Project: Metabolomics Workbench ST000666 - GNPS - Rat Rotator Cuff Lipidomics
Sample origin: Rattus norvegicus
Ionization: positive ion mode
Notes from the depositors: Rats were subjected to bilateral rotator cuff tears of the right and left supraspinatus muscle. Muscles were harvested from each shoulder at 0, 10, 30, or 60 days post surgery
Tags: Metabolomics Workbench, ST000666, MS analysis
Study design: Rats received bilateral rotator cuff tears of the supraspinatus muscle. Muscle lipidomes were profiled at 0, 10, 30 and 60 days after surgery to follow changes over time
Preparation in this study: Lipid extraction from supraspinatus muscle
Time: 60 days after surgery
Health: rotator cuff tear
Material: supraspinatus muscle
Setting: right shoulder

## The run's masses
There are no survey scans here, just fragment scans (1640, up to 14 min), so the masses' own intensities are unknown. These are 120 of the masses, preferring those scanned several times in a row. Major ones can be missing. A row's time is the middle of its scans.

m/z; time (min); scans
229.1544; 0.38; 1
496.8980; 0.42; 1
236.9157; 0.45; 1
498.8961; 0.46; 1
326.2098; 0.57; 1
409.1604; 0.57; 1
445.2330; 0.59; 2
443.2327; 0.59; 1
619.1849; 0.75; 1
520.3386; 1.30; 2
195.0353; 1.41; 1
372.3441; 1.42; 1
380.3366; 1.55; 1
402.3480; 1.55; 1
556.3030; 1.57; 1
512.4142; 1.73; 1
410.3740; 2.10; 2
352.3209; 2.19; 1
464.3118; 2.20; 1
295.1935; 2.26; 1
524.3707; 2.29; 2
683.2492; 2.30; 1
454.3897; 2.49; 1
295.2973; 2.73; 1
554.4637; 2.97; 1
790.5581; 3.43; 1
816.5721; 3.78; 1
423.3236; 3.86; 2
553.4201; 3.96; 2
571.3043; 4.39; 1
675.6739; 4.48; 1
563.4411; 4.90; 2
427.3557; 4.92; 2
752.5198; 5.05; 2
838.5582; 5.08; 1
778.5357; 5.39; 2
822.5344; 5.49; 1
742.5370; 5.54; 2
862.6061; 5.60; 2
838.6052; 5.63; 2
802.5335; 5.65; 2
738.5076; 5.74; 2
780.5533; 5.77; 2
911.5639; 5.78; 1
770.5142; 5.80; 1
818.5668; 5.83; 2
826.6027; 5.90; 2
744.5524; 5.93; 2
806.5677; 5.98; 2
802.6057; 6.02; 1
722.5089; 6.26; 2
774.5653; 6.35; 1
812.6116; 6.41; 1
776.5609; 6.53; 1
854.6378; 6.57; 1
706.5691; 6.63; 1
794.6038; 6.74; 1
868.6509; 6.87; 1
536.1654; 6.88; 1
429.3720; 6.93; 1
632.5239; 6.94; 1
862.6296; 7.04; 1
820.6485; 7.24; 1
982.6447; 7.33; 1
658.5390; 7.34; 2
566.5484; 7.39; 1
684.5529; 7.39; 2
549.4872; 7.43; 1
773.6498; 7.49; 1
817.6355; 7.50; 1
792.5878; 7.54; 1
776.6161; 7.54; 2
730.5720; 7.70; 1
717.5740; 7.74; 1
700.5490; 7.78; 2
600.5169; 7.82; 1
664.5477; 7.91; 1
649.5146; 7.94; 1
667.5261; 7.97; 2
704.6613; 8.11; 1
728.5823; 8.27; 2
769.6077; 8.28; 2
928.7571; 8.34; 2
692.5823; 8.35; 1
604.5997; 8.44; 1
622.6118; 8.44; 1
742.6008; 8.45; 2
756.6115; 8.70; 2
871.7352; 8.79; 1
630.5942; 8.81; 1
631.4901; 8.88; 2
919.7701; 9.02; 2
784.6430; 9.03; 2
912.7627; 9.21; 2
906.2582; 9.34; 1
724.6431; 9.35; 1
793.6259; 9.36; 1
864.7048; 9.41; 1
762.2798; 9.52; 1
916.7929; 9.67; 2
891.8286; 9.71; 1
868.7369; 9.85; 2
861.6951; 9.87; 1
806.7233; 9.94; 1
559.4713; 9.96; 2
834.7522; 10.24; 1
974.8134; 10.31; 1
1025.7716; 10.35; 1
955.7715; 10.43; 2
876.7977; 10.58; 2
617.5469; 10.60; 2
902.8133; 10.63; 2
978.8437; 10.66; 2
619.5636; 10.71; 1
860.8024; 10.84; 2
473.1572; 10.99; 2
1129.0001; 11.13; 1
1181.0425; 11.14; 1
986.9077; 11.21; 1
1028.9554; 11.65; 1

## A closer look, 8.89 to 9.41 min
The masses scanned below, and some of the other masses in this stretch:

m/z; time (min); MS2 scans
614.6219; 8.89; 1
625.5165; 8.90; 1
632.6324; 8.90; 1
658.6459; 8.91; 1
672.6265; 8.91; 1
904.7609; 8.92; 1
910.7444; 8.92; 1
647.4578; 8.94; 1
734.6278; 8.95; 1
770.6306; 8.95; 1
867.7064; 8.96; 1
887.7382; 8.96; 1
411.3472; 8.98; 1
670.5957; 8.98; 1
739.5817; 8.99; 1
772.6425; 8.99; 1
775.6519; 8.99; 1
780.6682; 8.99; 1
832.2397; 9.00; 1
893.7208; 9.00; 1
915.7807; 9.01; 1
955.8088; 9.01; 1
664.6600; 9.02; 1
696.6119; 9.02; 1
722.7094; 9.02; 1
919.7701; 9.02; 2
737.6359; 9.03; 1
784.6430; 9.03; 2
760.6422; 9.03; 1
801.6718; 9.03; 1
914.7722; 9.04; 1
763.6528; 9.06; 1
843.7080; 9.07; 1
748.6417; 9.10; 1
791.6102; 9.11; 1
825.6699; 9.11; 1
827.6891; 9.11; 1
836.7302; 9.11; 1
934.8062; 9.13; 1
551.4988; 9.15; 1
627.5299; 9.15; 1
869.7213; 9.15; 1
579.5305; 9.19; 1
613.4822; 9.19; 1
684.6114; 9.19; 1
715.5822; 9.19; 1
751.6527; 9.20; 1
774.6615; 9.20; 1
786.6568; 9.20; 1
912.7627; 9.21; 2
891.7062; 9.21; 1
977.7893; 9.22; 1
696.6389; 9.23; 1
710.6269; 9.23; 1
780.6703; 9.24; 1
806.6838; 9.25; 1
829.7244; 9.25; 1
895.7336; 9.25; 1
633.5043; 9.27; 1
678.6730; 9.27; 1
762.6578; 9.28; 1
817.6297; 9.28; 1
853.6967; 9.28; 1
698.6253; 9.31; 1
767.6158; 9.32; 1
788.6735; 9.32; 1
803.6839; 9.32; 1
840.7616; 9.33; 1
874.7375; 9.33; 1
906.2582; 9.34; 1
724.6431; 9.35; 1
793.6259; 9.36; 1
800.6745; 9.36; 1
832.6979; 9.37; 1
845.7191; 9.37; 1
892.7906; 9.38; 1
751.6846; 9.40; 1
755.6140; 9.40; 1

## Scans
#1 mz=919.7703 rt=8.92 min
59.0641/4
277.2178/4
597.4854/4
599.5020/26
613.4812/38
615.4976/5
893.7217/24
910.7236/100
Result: Best ion formula, uncertain: C56H104NO8+. The selected precursor is its M+1 isotope peak.

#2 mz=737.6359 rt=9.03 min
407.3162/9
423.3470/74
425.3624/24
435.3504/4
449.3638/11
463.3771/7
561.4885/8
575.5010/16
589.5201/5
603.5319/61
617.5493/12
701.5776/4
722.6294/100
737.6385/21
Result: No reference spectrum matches. Formula candidates: C44H85N2O6+ 0.14.

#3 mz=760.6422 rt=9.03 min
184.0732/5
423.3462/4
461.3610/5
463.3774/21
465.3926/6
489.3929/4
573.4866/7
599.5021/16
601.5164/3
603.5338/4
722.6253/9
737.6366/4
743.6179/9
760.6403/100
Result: triacylglycerol; TG 44:4; C47H82O6; [M+NH4]+.
Peaks: 760.6403: C47H86NO6+ precursor; 743.6179: C47H83O6+ (loss of NH3); 603.5338: C39H71O4+ (loss of C8H15NO2); 601.5164: C39H69O4+ (loss of C8H17NO2); 599.5021: C39H67O4+ (loss of C8H19NO2); 573.4866: C37H65O4+ (loss of C10H21NO2); 489.3929: C31H53O4+; 465.3926: C29H53O4+; 463.3774: C29H51O4+; 461.3610: C29H49O4+; 423.3462: C26H47O4+

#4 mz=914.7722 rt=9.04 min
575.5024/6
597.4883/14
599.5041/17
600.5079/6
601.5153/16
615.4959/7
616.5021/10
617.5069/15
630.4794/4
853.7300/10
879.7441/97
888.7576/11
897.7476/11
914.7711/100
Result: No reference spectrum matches. Formula: undetermined. Precursor loses NH3 to 897.7476.

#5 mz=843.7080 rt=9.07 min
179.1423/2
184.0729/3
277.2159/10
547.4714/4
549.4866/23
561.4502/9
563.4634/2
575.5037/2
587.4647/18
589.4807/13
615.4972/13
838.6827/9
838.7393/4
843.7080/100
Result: Best ion formula, uncertain: C53H95O7+. Another ion of the same compound would help confirm this. Confidence 0.52.
Peaks: 843.7080: C53H95O7+ precursor; 615.4972: C39H67O5+; 589.4807: C37H65O5+; 587.4647: C37H63O5+; 575.5037: C37H67O4+; 561.4502: C35H61O5+; 549.4866: C35H65O4+; 547.4714: C35H63O4+; 277.2159: C18H29O2+; 179.1423: C12H19O+

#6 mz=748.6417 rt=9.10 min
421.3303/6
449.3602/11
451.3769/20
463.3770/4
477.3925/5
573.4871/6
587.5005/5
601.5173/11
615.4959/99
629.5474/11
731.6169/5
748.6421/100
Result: Lipid: TG 43:3 (C46H82O6, [M+NH4]+).
Peaks: 748.6421: C46H86NO6+ precursor; 731.6169: C46H83O6+ (loss of NH3); 629.5474: C41H73O4+ (loss of C5H13NO2); 601.5173: C39H69O4+ (loss of C7H17NO2); 587.5005: C38H67O4+ (loss of C8H19NO2); 573.4871: C37H65O4+ (loss of C9H21NO2); 477.3925: C30H53O4+; 451.3769: C28H51O4+; 421.3303: C26H45O4+

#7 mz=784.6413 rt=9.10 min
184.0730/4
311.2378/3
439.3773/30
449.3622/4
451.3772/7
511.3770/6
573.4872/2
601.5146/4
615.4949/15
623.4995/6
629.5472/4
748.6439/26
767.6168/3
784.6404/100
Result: Best ion formula, uncertain: C49H86NO6+. Confidence 0.70.
Peaks: 784.6404: C49H86NO6+ precursor; 767.6168: C49H83O6+ (loss of NH3); 629.5472: C41H73O4+ (loss of C8H13NO2); 573.4872: C37H65O4+; 511.3770: C33H51O4+; 451.3772: C28H51O4+; 449.3622: C28H49O4+; 439.3773: C27H51O4+; 311.2378: C22H31O+

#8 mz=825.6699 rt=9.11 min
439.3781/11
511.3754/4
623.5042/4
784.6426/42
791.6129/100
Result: Best ion formula, uncertain: C51H89N2O6+. Another ion of the same compound would help confirm this.

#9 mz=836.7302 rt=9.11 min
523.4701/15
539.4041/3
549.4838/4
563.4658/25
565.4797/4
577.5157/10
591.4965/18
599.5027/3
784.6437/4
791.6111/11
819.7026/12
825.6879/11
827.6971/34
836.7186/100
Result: Best ion formula, uncertain: C51H98NO7+.

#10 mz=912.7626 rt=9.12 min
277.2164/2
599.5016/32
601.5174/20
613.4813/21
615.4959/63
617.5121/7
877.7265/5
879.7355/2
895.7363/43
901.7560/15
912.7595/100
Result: C57H98O7, [M+NH4]+: TG 54:6;O or an isomer (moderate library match). Only the total of carbons and double bonds is known.
Peaks: 912.7595: C57H102NO7+ precursor; 895.7363: C57H99O7+ (loss of NH3); 615.4959: C39H67O5+; 613.4813: C39H65O5+; 601.5174: C39H69O4+; 277.2164: C18H29O2+

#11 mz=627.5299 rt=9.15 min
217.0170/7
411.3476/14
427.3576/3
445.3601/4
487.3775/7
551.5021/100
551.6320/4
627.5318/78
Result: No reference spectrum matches. Formula candidates: C36H71N2O6+ 0.60; C41H71O4+ 0.19. Under C36H71N2O6+: assigned product ions: 551.5021 C35H67O4+, 487.3775 C26H51N2O6+, 411.3476 C25H47O4+.

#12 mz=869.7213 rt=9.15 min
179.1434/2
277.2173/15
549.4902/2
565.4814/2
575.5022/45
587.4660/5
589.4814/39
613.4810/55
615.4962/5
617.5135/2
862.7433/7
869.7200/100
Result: Best ion formula, uncertain: C55H97O7+.
Peaks: 869.7200: C55H97O7+ precursor; 615.4962: C39H67O5+; 613.4810: C39H65O5+; 589.4814: C37H65O5+; 587.4660: C37H63O5+; 575.5022: C37H67O4+; 277.2173: C18H29O2+

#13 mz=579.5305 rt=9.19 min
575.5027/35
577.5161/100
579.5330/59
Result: Likely inorganic or metal-containing ion. Confidence 0.65.

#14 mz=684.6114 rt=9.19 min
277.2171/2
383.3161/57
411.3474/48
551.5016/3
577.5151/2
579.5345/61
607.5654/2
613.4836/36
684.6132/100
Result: [M+NH4]+ of TG 38:0, C41H78O6 (rule-based lipid annotation). Sum composition; the individual chains are not resolved.
Peaks: 684.6132: C41H82NO6+ precursor; 579.5345: C37H71O4+ (loss of C4H11NO2); 551.5016: C35H67O4+ (loss of C6H15NO2); 411.3474: C25H47O4+; 383.3161: C23H43O4+

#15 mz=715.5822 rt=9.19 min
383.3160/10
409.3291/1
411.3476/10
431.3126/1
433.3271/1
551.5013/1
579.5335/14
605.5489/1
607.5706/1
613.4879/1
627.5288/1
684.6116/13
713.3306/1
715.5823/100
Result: Ion C43H80NaO6+, likely [M+Na]+ of C43H80O6; structure open. This scan alone may not settle the call. Confidence 0.84.
Peaks: 715.5823: C43H80NaO6+ precursor; 433.3271: C25H46NaO4+; 431.3126: C25H44NaO4+; 411.3476: C25H47O4+; 409.3291: C23H46NaO4+; 383.3160: C23H43O4+

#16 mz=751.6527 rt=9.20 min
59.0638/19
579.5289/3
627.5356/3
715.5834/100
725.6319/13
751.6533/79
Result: Ion formula C45H87N2O6+; adduct and structure open. Another ion of the same compound would help confirm this. Some main peaks are unassigned, so the spectrum may be mixed.

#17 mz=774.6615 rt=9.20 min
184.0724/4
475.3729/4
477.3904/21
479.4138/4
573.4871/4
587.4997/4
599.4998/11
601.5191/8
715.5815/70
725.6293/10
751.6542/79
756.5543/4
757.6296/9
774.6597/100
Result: Level 3: TG 45:4 | C48H84O6 | [M+NH4]+. Only the total of carbons and double bonds is known.
Peaks: 774.6597: C48H88NO6+ precursor; 725.6293: C47H83NO4+•; 601.5191: C39H69O4+ (loss of C9H19NO2); 573.4871: C37H65O4+

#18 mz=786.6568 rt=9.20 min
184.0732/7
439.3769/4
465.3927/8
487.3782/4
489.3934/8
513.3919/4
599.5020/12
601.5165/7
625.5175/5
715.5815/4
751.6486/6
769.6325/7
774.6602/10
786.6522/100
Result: Formula only (level 4): ion C49H88NO6+; adduct uncertain.
Peaks: 786.6522: C49H88NO6+ precursor; 769.6325: C49H85O6+ (loss of NH3); 751.6486: C49H85NO4+•; 625.5175: C41H69O4+ (loss of C8H19NO2); 601.5165: C39H69O4+ (loss of C10H19NO2); 599.5020: C39H67O4+ (loss of C10H21NO2); 513.3919: C33H53O4+; 489.3934: C31H53O4+; 487.3782: C31H51O4+; 465.3927: C29H53O4+; 439.3769: C27H51O4+

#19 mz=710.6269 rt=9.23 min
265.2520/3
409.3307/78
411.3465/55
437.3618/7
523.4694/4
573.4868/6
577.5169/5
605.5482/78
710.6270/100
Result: Comes out with scan 15, and together they fit one molecule, C43H80O6, as [M+Na]+ there and [M+NH4]+ here. triacylglycerol; TG 40:1; C43H80O6; [M+NH4]+.
Peaks: 710.6270: C43H84NO6+ precursor; 605.5482: C39H73O4+ (loss of C4H11NO2); 577.5169: C37H69O4+ (loss of C6H15NO2); 437.3618: C27H49O4+; 411.3465: C25H47O4+; 409.3307: C25H45O4+

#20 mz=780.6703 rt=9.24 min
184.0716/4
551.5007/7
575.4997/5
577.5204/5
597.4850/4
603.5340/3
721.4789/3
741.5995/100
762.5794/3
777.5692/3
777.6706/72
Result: Best ion formula, uncertain: C47H90NO7+. Another ion of the same compound would help confirm this. Some main peaks are unassigned, so the spectrum may be mixed.

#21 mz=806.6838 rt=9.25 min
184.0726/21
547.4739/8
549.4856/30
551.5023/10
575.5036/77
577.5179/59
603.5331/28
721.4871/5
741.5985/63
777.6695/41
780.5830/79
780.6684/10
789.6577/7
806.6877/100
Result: Best ion formula, uncertain: C49H92NO7+. Another ion of the same compound would help confirm this. Confidence 0.72.
Peaks: 806.6877: C49H92NO7+ precursor; 789.6577: C49H89O7+ (loss of NH3); 780.6684: C47H90NO7+ (loss of C2H2); 603.5331: C39H71O4+; 577.5179: C37H69O4+; 575.5036: C37H67O4+; 551.5023: C35H67O4+; 549.4856: C35H65O4+; 547.4739: C35H63O4+

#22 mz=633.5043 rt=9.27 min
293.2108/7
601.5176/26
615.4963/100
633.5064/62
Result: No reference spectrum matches. Formula candidates: C39H69O6+ 0.47; C34H69N2O8+ 0.36; C37H70NaO6+ 0.15. Precursor loses H2O to 615.4963.

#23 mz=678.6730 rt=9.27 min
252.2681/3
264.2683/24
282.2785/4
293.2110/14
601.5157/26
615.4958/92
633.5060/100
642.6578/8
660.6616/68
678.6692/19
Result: Best ion formula, uncertain: C44H88NO3+. Some main peaks are unassigned, so the spectrum may be mixed.

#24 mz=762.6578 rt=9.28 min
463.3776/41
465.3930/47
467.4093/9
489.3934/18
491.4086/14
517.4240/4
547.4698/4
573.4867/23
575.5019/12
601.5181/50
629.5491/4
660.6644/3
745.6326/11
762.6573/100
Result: triacylglycerol; TG 44:3; C47H84O6; [M+NH4]+. Only the total of carbons and double bonds is known.
Peaks: 762.6573: C47H88NO6+ precursor; 745.6326: C47H85O6+ (loss of NH3); 660.6644: C44H86NO2+ (loss of C3H2O4); 629.5491: C41H73O4+ (loss of C6H15NO2); 601.5181: C39H69O4+ (loss of C8H19NO2); 575.5019: C37H67O4+ (loss of C10H21NO2); 573.4867: C37H65O4+ (loss of C10H23NO2); 547.4698: C35H63O4+; 517.4240: C33H57O4+; 491.4086: C31H55O4+; 489.3934: C31H53O4+; 467.4093: C29H55O4+; 465.3930: C29H53O4+; 463.3776: C29H51O4+

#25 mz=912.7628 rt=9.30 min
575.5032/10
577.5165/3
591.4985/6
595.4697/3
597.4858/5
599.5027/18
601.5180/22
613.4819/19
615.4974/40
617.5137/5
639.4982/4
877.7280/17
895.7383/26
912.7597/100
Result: Best ion formula, uncertain: C57H102NO7+.
Peaks: 912.7597: C57H102NO7+ precursor; 895.7383: C57H99O7+ (loss of NH3); 877.7280: C57H97O6+ (loss of H2O + NH3); 639.4982: C41H67O5+; 617.5137: C39H69O5+; 615.4974: C39H67O5+; 613.4819: C39H65O5+; 601.5180: C39H69O4+; 599.5027: C39H67O4+; 597.4858: C39H65O4+; 595.4697: C39H63O4+; 591.4985: C37H67O5+; 577.5165: C37H69O4+; 575.5032: C37H67O4+

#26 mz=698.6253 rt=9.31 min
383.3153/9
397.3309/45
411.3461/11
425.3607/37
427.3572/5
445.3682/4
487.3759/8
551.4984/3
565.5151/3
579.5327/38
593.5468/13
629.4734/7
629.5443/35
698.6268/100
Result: triacylglycerol; TG 39:0; C42H80O6; [M+NH4]+.
Peaks: 698.6268: C42H84NO6+ precursor; 579.5327: C37H71O4+ (loss of C5H13NO2); 425.3607: C26H49O4+; 411.3461: C25H47O4+; 397.3309: C24H45O4+; 383.3153: C23H43O4+

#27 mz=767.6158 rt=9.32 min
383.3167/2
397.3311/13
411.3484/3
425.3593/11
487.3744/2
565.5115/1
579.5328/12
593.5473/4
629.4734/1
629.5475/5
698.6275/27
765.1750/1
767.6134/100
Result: Appears at about the same time as scan 24, and together they fit one molecule, C47H84O6, as [M+NH4]+ there and [M+Na]+ here. The ion is then C47H84NaO6+.
Peaks: 767.6134: C47H84NaO6+ precursor; 629.4734: C37H66NaO6+ (loss of C10H18); 593.5473: C36H74NaO4+ (loss of C11H10O2); 487.3744: C29H52NaO4+; 425.3593: C24H50NaO4+; 411.3484: C25H47O4+; 383.3167: C23H43O4+

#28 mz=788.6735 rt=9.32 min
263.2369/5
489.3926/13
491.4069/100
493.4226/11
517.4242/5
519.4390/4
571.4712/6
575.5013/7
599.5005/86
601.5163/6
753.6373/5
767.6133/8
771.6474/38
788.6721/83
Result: triacylglycerol; TG 46:4; C49H86O6; [M+NH4]+.
Peaks: 788.6721: C49H90NO6+ precursor; 771.6474: C49H87O6+ (loss of NH3); 753.6373: C49H85O5+ (loss of H2O + NH3); 601.5163: C39H69O4+ (loss of C10H21NO2); 599.5005: C39H67O4+ (loss of C10H23NO2); 575.5013: C37H67O4+; 571.4712: C37H63O4+; 519.4390: C33H59O4+; 517.4242: C33H57O4+; 489.3926: C31H53O4+; 263.2369: C18H31O+

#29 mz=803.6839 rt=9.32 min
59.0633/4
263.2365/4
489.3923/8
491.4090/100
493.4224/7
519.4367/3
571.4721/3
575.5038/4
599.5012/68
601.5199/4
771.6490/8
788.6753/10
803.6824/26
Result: Best ion formula, uncertain: C49H91N2O6+. Another ion of the same compound would help confirm this. Confidence 0.66.
Peaks: 803.6824: C49H91N2O6+ precursor; 601.5199: C39H69O4+; 575.5038: C37H67O4+; 493.4224: C26H57N2O6+; 263.2365: C18H31O+

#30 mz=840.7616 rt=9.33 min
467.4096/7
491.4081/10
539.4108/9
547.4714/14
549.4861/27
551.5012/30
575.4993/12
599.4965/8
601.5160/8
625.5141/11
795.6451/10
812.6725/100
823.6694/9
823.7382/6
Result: Best ion formula, uncertain: C51H102NO7+.

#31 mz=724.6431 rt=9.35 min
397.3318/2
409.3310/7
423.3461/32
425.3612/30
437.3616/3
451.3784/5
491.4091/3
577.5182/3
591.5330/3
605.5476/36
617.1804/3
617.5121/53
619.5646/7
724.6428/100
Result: Level 3: TG 41:1 | C44H82O6 | [M+NH4]+. Only the total of carbons and double bonds is known.
Peaks: 724.6428: C44H86NO6+ precursor; 619.5646: C40H75O4+ (loss of C4H11NO2); 605.5476: C39H73O4+ (loss of C5H13NO2); 591.5330: C38H71O4+ (loss of C6H15NO2); 577.5182: C37H69O4+ (loss of C7H17NO2); 451.3784: C28H51O4+; 437.3616: C27H49O4+; 425.3612: C26H49O4+; 423.3461: C26H47O4+; 409.3310: C25H45O4+

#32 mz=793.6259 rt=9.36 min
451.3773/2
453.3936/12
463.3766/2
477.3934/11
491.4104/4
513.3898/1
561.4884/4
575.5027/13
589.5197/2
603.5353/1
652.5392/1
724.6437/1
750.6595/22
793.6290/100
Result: Appears at about the same time as scan 28, and the two masses fit one molecule, C49H86O6, as [M+NH4]+ there and [M+Na]+ here. That would make the ion C49H86NaO6+.

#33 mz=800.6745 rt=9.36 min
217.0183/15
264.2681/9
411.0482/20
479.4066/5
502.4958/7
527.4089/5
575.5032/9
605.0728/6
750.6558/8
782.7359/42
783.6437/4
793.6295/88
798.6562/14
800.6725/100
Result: Best ion formula, uncertain: C50H90NO6+. This scan alone may not settle the call. Some main peaks are unassigned, so the spectrum may be mixed.

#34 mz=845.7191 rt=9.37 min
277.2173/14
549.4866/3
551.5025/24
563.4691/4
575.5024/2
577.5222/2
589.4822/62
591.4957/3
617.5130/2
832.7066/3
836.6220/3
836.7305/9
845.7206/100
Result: Best ion formula, uncertain: C53H97O7+.
Peaks: 845.7206: C53H97O7+ precursor; 591.4957: C37H67O5+; 589.4822: C37H65O5+; 563.4691: C35H63O5+; 551.5025: C35H67O4+; 549.4866: C35H65O4+; 277.2173: C18H29O2+

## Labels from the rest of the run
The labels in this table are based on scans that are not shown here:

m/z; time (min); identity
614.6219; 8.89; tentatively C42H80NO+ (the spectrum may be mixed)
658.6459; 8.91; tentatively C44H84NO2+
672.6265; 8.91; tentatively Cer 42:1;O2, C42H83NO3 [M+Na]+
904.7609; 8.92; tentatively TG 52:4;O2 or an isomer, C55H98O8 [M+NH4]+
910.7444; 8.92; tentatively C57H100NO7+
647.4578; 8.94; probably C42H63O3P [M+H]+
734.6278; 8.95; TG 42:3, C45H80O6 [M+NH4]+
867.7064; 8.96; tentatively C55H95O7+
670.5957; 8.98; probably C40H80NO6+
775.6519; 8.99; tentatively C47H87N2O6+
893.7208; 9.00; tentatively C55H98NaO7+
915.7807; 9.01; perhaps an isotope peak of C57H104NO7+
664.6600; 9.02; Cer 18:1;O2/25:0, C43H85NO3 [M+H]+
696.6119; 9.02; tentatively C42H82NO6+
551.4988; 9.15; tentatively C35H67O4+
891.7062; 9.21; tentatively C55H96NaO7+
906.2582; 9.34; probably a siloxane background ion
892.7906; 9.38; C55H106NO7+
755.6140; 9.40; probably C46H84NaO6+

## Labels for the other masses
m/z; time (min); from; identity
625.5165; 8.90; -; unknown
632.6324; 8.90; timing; probably [M+H-H2O]+ of the molecule that gives 672.6265 (tentatively Cer 42:1;O2)
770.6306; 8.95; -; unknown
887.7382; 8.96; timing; probably [M+H]+ of the molecule that gives 904.7609 (tentatively TG 52:4;O2 or an isomer)
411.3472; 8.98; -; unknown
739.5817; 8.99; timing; probably [M+Na]+ of the molecule that gives 734.6278 (TG 42:3)
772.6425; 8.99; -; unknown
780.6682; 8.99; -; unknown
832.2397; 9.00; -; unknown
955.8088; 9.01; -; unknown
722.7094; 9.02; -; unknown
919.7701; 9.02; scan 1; perhaps an isotope peak of C56H104NO8+
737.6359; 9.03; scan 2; unknown
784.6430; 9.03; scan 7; tentatively C49H86NO6+
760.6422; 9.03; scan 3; TG 44:4, C47H82O6 [M+NH4]+
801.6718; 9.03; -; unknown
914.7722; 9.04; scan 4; unknown
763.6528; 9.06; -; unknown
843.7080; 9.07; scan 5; tentatively C53H95O7+
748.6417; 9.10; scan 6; TG 43:3, C46H82O6 [M+NH4]+
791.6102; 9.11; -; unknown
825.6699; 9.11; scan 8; tentatively C51H89N2O6+
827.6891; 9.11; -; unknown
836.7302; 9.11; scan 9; tentatively C51H98NO7+
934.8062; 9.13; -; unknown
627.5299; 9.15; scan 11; unknown
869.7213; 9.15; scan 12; tentatively C55H97O7+
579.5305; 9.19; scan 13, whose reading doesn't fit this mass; unknown
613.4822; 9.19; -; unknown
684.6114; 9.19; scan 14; TG 38:0, C41H78O6 [M+NH4]+
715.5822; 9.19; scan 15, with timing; probably [M+Na]+ of the molecule that gives 710.6269 (TG 40:1)
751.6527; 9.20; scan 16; probably C45H87N2O6+ (the spectrum may be mixed)
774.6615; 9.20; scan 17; TG 45:4, C48H84O6 [M+NH4]+
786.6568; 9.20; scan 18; C49H88NO6+
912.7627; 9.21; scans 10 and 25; tentatively TG 54:6;O or an isomer, C57H98O7 [M+NH4]+
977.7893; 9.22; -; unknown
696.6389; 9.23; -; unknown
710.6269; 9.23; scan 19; TG 40:1, C43H80O6 [M+NH4]+
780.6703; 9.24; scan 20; tentatively C47H90NO7+ (the spectrum may be mixed)
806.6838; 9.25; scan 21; tentatively C49H92NO7+
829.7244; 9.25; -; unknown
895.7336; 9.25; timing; probably [M+H]+ of the molecule that gives 912.7627 (tentatively TG 54:6;O or an isomer)
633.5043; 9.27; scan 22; unknown
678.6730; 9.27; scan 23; tentatively C44H88NO3+ (the spectrum may be mixed)
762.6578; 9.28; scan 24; TG 44:3, C47H84O6 [M+NH4]+
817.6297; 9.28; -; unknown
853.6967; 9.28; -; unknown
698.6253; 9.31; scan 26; TG 39:0, C42H80O6 [M+NH4]+
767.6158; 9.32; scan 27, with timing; probably [M+Na]+ of the molecule that gives 762.6578 (TG 44:3)
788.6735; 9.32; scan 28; TG 46:4, C49H86O6 [M+NH4]+
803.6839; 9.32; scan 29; tentatively C49H91N2O6+
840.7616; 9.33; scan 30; tentatively C51H102NO7+
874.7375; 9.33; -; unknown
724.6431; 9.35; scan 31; TG 41:1, C44H82O6 [M+NH4]+
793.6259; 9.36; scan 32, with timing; probably [M+Na]+ of the molecule that gives 788.6735 (TG 46:4)
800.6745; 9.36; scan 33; tentatively C50H90NO6+ (the spectrum may be mixed)
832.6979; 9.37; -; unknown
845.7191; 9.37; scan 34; tentatively C53H97O7+
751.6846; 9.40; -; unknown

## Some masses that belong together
- At 8.91 min, 2 masses probably come from one molecule, tentatively Cer 42:1;O2 (C42H83NO3): 672.6265 [M+Na]+ and 632.6324 [M+H-H2O]+.
- At 8.92 min, 2 masses probably come from one molecule, tentatively TG 52:4;O2 or an isomer (C55H98O8): 904.7609 [M+NH4]+ and 887.7382 [M+H]+.
- At 8.95 min, 2 masses probably come from one molecule, TG 42:3 (C45H80O6): 734.6278 [M+NH4]+ and 739.5817 [M+Na]+.
- At 9.21 min, 2 masses probably come from one molecule, tentatively TG 54:6;O or an isomer (C57H98O7): 912.7627 [M+NH4]+ and 895.7336 [M+H]+.
- At 9.23 min, 2 masses probably come from one molecule, TG 40:1 (C43H80O6): 710.6269 [M+NH4]+ and 715.5822 [M+Na]+.
- At 9.28 min, 2 masses probably come from one molecule, TG 44:3 (C47H84O6): 762.6578 [M+NH4]+ and 767.6158 [M+Na]+.
- At 9.32 min, 2 masses probably come from one molecule, TG 46:4 (C49H86O6): 788.6735 [M+NH4]+ and 793.6259 [M+Na]+.